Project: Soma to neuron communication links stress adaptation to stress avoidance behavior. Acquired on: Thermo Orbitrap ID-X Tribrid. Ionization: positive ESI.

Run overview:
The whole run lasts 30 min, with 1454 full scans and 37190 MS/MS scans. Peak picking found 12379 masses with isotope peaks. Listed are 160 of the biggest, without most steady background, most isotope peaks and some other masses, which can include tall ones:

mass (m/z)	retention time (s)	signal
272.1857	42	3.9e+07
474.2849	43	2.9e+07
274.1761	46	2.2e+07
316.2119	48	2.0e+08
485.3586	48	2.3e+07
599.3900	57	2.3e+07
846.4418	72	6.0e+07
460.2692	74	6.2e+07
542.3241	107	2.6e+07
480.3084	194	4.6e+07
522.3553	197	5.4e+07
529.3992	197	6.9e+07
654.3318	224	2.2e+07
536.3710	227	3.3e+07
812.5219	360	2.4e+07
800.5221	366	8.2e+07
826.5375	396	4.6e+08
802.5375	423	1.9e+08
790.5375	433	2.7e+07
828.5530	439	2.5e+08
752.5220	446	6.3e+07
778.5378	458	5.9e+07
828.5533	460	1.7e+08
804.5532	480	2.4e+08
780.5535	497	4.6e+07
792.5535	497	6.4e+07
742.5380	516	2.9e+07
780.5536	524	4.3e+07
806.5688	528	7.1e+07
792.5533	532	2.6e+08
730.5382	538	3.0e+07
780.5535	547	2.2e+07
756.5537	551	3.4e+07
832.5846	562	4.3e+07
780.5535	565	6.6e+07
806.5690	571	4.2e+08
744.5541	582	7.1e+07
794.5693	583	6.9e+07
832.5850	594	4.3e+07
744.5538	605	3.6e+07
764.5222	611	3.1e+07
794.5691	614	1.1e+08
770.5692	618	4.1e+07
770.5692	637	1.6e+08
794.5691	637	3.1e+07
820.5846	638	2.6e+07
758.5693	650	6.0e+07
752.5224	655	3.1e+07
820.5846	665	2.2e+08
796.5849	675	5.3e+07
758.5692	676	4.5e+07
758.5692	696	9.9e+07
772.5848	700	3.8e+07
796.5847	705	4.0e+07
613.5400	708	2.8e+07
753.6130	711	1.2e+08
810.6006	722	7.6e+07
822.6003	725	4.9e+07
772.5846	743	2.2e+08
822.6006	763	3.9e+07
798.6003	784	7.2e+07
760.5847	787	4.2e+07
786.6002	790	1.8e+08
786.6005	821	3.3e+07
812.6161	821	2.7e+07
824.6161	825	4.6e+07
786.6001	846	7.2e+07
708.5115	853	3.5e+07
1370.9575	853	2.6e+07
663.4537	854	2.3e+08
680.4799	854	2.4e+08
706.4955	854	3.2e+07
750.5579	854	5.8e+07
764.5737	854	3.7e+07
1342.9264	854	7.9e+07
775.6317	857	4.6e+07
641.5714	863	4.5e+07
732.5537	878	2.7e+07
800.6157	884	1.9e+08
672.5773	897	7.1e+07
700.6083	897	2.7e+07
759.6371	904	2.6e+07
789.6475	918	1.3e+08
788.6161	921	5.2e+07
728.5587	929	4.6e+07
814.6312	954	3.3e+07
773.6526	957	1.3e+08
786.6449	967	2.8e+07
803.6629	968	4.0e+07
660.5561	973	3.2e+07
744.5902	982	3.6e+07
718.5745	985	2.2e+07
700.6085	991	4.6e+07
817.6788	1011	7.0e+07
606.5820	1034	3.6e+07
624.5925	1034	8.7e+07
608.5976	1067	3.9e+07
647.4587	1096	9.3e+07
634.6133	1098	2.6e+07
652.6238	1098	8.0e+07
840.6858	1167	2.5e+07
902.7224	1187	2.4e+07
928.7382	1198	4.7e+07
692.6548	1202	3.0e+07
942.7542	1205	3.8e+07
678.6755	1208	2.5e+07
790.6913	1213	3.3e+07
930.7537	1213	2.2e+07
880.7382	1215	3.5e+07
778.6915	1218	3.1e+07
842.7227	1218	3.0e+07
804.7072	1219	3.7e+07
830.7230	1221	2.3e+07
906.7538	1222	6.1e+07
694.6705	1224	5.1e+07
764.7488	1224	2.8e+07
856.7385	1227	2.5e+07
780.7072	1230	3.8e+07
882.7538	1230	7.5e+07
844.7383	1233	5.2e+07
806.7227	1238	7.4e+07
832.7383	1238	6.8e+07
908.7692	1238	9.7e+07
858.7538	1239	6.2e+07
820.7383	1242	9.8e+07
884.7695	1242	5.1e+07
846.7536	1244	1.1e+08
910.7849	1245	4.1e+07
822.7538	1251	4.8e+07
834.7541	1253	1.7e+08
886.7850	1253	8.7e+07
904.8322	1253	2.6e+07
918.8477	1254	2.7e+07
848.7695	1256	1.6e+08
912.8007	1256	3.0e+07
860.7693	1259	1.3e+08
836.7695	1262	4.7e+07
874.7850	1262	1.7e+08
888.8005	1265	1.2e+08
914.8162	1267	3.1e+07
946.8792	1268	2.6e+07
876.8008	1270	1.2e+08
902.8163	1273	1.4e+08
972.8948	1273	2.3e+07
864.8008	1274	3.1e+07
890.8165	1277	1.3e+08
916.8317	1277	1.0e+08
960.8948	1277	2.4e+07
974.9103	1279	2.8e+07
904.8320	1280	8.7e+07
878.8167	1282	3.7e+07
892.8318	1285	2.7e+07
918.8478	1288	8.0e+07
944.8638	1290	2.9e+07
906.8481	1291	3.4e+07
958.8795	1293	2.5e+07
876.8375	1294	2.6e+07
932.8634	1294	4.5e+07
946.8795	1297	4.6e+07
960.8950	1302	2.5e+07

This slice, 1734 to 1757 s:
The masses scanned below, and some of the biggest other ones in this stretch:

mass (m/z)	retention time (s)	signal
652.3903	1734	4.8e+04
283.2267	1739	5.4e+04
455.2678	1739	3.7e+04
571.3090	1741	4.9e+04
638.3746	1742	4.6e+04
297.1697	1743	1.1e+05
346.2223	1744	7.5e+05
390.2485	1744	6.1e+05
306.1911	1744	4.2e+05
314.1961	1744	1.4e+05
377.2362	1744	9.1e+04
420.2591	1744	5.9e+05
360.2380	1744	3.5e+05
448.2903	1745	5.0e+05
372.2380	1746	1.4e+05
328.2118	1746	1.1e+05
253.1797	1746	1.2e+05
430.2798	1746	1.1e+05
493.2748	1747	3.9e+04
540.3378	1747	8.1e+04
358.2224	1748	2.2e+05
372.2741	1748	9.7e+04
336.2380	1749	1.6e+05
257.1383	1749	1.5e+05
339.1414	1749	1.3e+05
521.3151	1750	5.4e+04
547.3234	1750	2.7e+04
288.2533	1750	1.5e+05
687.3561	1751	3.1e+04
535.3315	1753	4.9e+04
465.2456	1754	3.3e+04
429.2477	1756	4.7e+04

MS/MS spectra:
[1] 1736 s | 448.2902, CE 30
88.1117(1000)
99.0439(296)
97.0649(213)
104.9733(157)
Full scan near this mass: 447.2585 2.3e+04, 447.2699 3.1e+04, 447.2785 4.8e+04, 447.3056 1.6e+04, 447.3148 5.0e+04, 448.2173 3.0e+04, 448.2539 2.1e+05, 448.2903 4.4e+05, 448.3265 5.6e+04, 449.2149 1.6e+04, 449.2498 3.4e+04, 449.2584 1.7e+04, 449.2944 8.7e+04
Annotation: Composition C22H42NO8+; not identified further. A better scan would help confirm this.
Peak formulas, by exact mass:
  97.0649: C6H9O+
  99.0439: C5H7O2+

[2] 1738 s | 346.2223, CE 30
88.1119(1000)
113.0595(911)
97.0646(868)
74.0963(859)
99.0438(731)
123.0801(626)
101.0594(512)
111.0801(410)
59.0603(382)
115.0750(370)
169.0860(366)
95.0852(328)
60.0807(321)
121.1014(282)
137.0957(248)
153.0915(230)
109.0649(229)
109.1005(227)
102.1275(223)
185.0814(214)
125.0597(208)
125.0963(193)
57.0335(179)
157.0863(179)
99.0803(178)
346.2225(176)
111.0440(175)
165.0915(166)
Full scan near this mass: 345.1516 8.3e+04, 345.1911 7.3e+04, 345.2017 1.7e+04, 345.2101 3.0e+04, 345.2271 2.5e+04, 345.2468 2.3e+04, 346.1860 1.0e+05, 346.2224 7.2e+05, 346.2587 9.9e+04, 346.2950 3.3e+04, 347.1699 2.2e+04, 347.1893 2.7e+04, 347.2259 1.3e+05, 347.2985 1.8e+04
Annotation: Ion formula probably C17H32NO6+. A better scan would help confirm this.
Structure candidates for C17H28O6 [M+NH4]+, most likely first:
  C=CC(=O)OCCCOCC(C)(C)COCCCOC(=O)C=C (15%)
  other (85%)
Peak formulas, by exact mass:
  57.0335: C3H5O+
  60.0807: C3H10N+
  74.0963: C4H12N+
  88.1119: C5H14N+
  95.0852: C7H11+
  97.0646: C6H9O+
  99.0438: C5H7O2+
  99.0803: C6H11O+
  101.0594: C5H9O2+
  102.1275: C6H16N+
  109.0649: C7H9O+
  109.1005: C8H13+
  111.0440: C6H7O2+
  111.0801: C7H11O+
  113.0595: C6H9O2+
  115.0750: C6H11O2+
  121.1014: C9H13+
  123.0801: C8H11O+
  125.0597: C7H9O2+
  125.0963: C8H13O+
  137.0957: C9H13O+
  153.0915: C9H13O2+
  157.0863: C8H13O3+
  165.0915: C10H13O2+
  169.0860: C9H13O3+
  185.0814: C9H13O4+
  346.2225: C17H32NO6+ precursor

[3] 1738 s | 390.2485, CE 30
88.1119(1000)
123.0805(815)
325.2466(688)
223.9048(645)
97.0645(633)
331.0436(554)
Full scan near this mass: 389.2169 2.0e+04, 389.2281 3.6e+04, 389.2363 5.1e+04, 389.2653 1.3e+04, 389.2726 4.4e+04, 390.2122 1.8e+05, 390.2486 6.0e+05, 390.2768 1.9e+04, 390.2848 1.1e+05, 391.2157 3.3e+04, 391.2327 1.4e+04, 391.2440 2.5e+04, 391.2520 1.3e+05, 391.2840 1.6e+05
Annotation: Ion formula probably C19H36NO7+. A better scan would help confirm this.
Peak formulas, by exact mass:
  88.1119: C5H14N+
  97.0645: C6H9O+
  123.0805: C8H11O+

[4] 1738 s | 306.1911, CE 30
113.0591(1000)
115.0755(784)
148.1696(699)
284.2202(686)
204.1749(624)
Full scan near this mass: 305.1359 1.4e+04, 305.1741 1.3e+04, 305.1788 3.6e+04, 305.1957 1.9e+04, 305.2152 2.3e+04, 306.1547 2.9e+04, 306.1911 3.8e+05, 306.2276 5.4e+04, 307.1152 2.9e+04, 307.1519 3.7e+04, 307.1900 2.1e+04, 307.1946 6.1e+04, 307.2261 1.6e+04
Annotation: Ion formula probably C14H28NO6+. Much of the strong signal is not assigned to this ion.

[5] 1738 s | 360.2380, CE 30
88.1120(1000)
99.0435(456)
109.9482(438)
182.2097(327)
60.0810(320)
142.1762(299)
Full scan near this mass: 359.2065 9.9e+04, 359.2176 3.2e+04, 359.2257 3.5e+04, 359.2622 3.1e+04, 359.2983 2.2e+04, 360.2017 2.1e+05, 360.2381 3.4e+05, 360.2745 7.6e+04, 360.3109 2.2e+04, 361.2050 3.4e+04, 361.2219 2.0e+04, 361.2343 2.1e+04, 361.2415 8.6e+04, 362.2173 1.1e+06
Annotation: Ion formula probably C18H34NO6+. A better scan would help confirm this.
Peak formulas, by exact mass:
  60.0810: C3H10N+
  88.1120: C5H14N+
  99.0435: C5H7O2+

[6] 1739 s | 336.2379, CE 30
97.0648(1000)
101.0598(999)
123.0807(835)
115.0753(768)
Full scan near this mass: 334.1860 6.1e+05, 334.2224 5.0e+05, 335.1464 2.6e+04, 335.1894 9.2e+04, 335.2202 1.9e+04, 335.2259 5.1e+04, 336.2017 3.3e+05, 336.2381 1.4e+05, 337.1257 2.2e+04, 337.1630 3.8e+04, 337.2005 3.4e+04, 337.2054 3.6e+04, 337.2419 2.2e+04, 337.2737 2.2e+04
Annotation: Ion formula probably C16H34NO6+. The spectrum may be mixed.
Peak formulas, by exact mass:
  97.0648: C6H9O+
  101.0598: C5H9O2+
  115.0753: C6H11O2+
  123.0807: C8H11O+

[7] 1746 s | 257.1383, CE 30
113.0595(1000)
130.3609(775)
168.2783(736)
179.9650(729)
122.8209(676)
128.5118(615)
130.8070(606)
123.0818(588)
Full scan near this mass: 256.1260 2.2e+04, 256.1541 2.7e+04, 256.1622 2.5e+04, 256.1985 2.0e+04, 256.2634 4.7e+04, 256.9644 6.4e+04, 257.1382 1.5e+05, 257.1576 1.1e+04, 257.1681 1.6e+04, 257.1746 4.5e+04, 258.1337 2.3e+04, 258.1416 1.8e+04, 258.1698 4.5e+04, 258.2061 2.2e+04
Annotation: Composition C13H21O5+; not identified further. Another ion of the same compound would help confirm this. Much of the strong signal is not assigned to this ion.

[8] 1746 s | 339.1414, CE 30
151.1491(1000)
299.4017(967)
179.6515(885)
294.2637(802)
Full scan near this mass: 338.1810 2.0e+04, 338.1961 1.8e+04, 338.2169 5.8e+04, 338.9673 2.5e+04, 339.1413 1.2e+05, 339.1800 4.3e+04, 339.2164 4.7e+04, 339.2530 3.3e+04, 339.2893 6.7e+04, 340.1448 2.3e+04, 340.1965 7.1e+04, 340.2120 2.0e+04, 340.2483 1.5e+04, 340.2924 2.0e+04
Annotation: Composition C15H24NaO7+; not identified further. Another ion of the same compound would help confirm this. Much of the strong signal is not assigned to this ion. The spectrum may be mixed.

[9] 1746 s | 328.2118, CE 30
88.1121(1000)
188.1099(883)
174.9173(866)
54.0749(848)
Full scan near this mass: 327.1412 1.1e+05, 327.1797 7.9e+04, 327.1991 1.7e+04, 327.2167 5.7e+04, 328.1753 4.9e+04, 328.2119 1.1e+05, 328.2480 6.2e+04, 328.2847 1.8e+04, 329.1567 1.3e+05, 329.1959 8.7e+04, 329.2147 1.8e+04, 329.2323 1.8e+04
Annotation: Ion formula probably C17H30NO5+. Much of the strong signal is not assigned to this ion. The spectrum may be mixed.

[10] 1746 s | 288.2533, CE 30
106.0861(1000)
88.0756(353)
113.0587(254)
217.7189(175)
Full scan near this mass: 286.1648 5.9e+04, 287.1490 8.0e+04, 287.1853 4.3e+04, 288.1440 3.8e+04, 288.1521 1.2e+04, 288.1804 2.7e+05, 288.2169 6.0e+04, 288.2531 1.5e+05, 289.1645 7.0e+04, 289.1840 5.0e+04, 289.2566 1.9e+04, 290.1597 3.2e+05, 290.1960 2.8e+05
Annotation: Likely formula C16H33NO3 ([M+H]+, ion C16H34NO3+). The spectrum may be mixed.
Structure candidates for C16H33NO3 [M+H]+, most likely first:
  Lauryl diethanolamide, CCCCCCCCCCCC(=O)N(CCO)CCO (32%)
  other (68%)
Peak formulas, by exact mass:
  88.0756: C4H10NO+
  106.0861: C4H12NO2+
  113.0587: C6H9O2+

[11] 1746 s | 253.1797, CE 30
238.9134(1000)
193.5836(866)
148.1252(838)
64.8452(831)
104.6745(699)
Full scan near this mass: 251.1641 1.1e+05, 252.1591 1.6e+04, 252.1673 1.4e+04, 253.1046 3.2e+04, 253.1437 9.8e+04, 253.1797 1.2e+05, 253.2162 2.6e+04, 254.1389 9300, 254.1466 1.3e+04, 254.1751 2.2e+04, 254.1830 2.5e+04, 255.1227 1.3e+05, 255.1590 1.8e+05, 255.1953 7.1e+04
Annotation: Ion formula probably C15H25O3+. A better scan would help confirm this. Much of the strong signal is not assigned to this ion. The spectrum may be mixed.

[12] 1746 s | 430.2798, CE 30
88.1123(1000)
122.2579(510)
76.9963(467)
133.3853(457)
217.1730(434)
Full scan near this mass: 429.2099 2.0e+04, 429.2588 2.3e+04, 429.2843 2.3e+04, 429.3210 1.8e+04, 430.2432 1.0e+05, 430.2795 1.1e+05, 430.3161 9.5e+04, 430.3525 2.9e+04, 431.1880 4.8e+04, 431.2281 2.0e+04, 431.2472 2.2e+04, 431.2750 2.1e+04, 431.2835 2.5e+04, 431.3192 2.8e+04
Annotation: Ion formula probably C22H40NO7+. A better scan would help confirm this. Much of the strong signal is not assigned to this ion. The spectrum may be mixed.

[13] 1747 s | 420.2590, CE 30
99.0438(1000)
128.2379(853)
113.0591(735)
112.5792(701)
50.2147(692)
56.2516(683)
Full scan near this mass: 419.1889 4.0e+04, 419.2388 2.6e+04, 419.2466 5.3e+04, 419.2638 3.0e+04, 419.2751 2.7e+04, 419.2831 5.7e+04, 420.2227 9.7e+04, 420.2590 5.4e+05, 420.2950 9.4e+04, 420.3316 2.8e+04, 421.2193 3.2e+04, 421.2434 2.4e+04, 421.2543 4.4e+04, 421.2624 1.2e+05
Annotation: Ion formula probably C20H38NO8+. A better scan would help confirm this. Much of the strong signal is not assigned to this ion.

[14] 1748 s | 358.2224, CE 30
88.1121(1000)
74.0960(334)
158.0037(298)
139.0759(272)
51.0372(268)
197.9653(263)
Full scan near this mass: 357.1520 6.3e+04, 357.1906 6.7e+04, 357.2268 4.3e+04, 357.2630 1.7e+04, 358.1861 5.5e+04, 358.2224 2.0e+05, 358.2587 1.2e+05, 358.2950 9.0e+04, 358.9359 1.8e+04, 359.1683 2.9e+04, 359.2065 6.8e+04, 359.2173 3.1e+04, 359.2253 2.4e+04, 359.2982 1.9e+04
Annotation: Ion formula probably C18H32NO6+. A better scan would help confirm this. The spectrum may be mixed.
Peak formulas, by exact mass:
  74.0960: C4H12N+
  88.1121: C5H14N+
  139.0759: C8H11O2+

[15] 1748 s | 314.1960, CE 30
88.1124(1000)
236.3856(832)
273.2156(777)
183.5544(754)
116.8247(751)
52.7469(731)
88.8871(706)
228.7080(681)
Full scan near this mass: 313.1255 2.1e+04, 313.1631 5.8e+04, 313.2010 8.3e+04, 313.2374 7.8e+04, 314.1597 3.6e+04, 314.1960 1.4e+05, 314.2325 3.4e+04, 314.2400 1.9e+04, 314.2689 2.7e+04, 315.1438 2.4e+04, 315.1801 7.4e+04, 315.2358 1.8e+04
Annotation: Ion formula probably C16H28NO5+. Another ion of the same compound would help confirm this. Much of the strong signal is not assigned to this ion. The spectrum may be mixed.

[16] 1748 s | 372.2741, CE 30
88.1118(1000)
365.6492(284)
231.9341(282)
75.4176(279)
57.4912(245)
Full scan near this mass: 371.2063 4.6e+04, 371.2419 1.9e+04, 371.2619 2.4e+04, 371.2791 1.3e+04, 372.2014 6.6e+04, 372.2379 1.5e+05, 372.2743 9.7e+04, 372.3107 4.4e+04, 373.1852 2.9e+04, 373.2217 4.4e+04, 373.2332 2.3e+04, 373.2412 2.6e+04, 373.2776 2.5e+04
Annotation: Ion formula probably C20H38NO5+. A better scan would help confirm this. Much of the strong signal is not assigned to this ion. The spectrum may be mixed.

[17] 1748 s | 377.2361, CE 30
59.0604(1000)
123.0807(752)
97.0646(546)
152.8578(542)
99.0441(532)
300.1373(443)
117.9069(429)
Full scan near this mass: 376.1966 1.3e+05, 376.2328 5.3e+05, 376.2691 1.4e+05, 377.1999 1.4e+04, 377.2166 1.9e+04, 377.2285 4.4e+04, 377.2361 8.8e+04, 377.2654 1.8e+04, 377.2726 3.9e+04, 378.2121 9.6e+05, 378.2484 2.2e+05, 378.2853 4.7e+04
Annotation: Ion formula probably C18H34NO7+. What was isolated is the M+1 isotope of that ion. The spectrum may be mixed.

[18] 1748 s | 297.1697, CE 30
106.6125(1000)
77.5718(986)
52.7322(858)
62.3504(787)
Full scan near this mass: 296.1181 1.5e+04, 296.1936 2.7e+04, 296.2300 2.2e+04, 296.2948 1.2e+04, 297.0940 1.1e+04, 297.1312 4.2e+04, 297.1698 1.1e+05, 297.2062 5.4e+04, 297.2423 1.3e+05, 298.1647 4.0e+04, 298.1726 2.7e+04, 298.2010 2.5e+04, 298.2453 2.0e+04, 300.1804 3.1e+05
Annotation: Ion formula probably C16H25O5+. A better scan would help confirm this. Much of the strong signal is not assigned to this ion. The spectrum may be mixed.

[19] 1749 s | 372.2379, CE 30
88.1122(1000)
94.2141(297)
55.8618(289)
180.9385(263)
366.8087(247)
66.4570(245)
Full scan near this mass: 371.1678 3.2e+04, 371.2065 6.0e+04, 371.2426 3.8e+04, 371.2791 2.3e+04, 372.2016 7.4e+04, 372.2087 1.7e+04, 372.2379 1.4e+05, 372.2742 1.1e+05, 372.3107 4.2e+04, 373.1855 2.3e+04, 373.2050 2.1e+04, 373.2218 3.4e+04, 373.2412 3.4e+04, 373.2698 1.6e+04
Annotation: Ion formula probably C19H34NO6+. A better scan would help confirm this. Much of the strong signal is not assigned to this ion. The spectrum may be mixed.

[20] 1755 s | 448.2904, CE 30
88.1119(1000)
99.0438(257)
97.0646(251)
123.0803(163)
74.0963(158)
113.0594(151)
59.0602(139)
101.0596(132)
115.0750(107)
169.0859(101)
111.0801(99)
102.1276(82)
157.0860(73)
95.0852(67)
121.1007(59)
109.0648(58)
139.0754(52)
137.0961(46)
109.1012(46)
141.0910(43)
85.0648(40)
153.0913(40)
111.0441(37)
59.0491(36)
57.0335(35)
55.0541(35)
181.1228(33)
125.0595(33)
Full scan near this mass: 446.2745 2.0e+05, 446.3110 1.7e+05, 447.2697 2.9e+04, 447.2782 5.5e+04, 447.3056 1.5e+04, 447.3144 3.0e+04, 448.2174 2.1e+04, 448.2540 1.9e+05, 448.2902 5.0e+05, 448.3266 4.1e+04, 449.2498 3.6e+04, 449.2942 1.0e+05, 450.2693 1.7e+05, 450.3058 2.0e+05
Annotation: Composition C22H42NO8+; not identified further.
Peak formulas, by exact mass:
  95.0852: C7H11+
  97.0646: C6H9O+
  99.0438: C5H7O2+
  101.0596: C5H9O2+
  109.0648: C7H9O+
  109.1012: C8H13+
  111.0801: C7H11O+
  113.0594: C6H9O2+
  115.0750: C6H11O2+
  121.1007: C9H13+
  123.0803: C8H11O+
  137.0961: C9H13O+
  139.0754: C8H11O2+
  141.0910: C8H13O2+
  157.0860: C8H13O3+
  169.0859: C9H13O3+

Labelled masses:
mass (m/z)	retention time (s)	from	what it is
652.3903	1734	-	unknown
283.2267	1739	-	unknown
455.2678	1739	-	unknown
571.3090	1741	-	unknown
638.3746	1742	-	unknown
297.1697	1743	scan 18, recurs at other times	tentatively C16H25O5+ (the spectrum may be mixed) (perhaps background, or a peak's tail)
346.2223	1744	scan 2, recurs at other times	tentatively C17H32NO6+ (perhaps background, or a peak's tail)
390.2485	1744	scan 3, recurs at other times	tentatively C19H36NO7+ (perhaps background, or a peak's tail)
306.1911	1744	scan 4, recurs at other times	tentatively C14H28NO6+ (the spectrum may be mixed) (perhaps background, or a peak's tail)
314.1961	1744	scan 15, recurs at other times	tentatively C16H28NO5+ (the spectrum may be mixed) (perhaps background, or a peak's tail)
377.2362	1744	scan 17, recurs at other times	perhaps an isotope peak of C18H34NO7+ (perhaps background, or a peak's tail)
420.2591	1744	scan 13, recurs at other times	tentatively C20H38NO8+ (the spectrum may be mixed) (perhaps background, or a peak's tail)
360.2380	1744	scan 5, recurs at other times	tentatively C18H34NO6+ (perhaps background, or a peak's tail)
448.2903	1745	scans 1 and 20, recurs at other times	probably C22H42NO8+ (perhaps background, or a peak's tail)
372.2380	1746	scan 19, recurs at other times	tentatively C19H34NO6+ (the spectrum may be mixed) (perhaps background, or a peak's tail)
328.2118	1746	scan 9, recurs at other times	tentatively C17H30NO5+ (the spectrum may be mixed) (perhaps background, or a peak's tail)
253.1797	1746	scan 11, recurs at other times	tentatively C15H25O3+ (the spectrum may be mixed) (perhaps background, or a peak's tail)
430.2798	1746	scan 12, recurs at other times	tentatively C22H40NO7+ (the spectrum may be mixed) (perhaps background, or a peak's tail)
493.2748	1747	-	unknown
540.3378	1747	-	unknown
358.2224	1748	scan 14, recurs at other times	tentatively C18H32NO6+ (the spectrum may be mixed) (perhaps background, or a peak's tail)
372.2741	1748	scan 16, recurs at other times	tentatively C20H38NO5+ (the spectrum may be mixed) (perhaps background, or a peak's tail)
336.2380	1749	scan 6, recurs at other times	tentatively C16H34NO6+ (the spectrum may be mixed) (perhaps background, or a peak's tail)
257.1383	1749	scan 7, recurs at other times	probably C13H21O5+ (the spectrum may be mixed) (perhaps background, or a peak's tail)
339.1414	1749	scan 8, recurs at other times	probably C15H24NaO7+ (the spectrum may be mixed) (perhaps background, or a peak's tail)
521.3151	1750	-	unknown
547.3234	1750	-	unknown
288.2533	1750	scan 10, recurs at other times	probably C16H33NO3 [M+H]+ (the spectrum may be mixed) (perhaps background, or a peak's tail)
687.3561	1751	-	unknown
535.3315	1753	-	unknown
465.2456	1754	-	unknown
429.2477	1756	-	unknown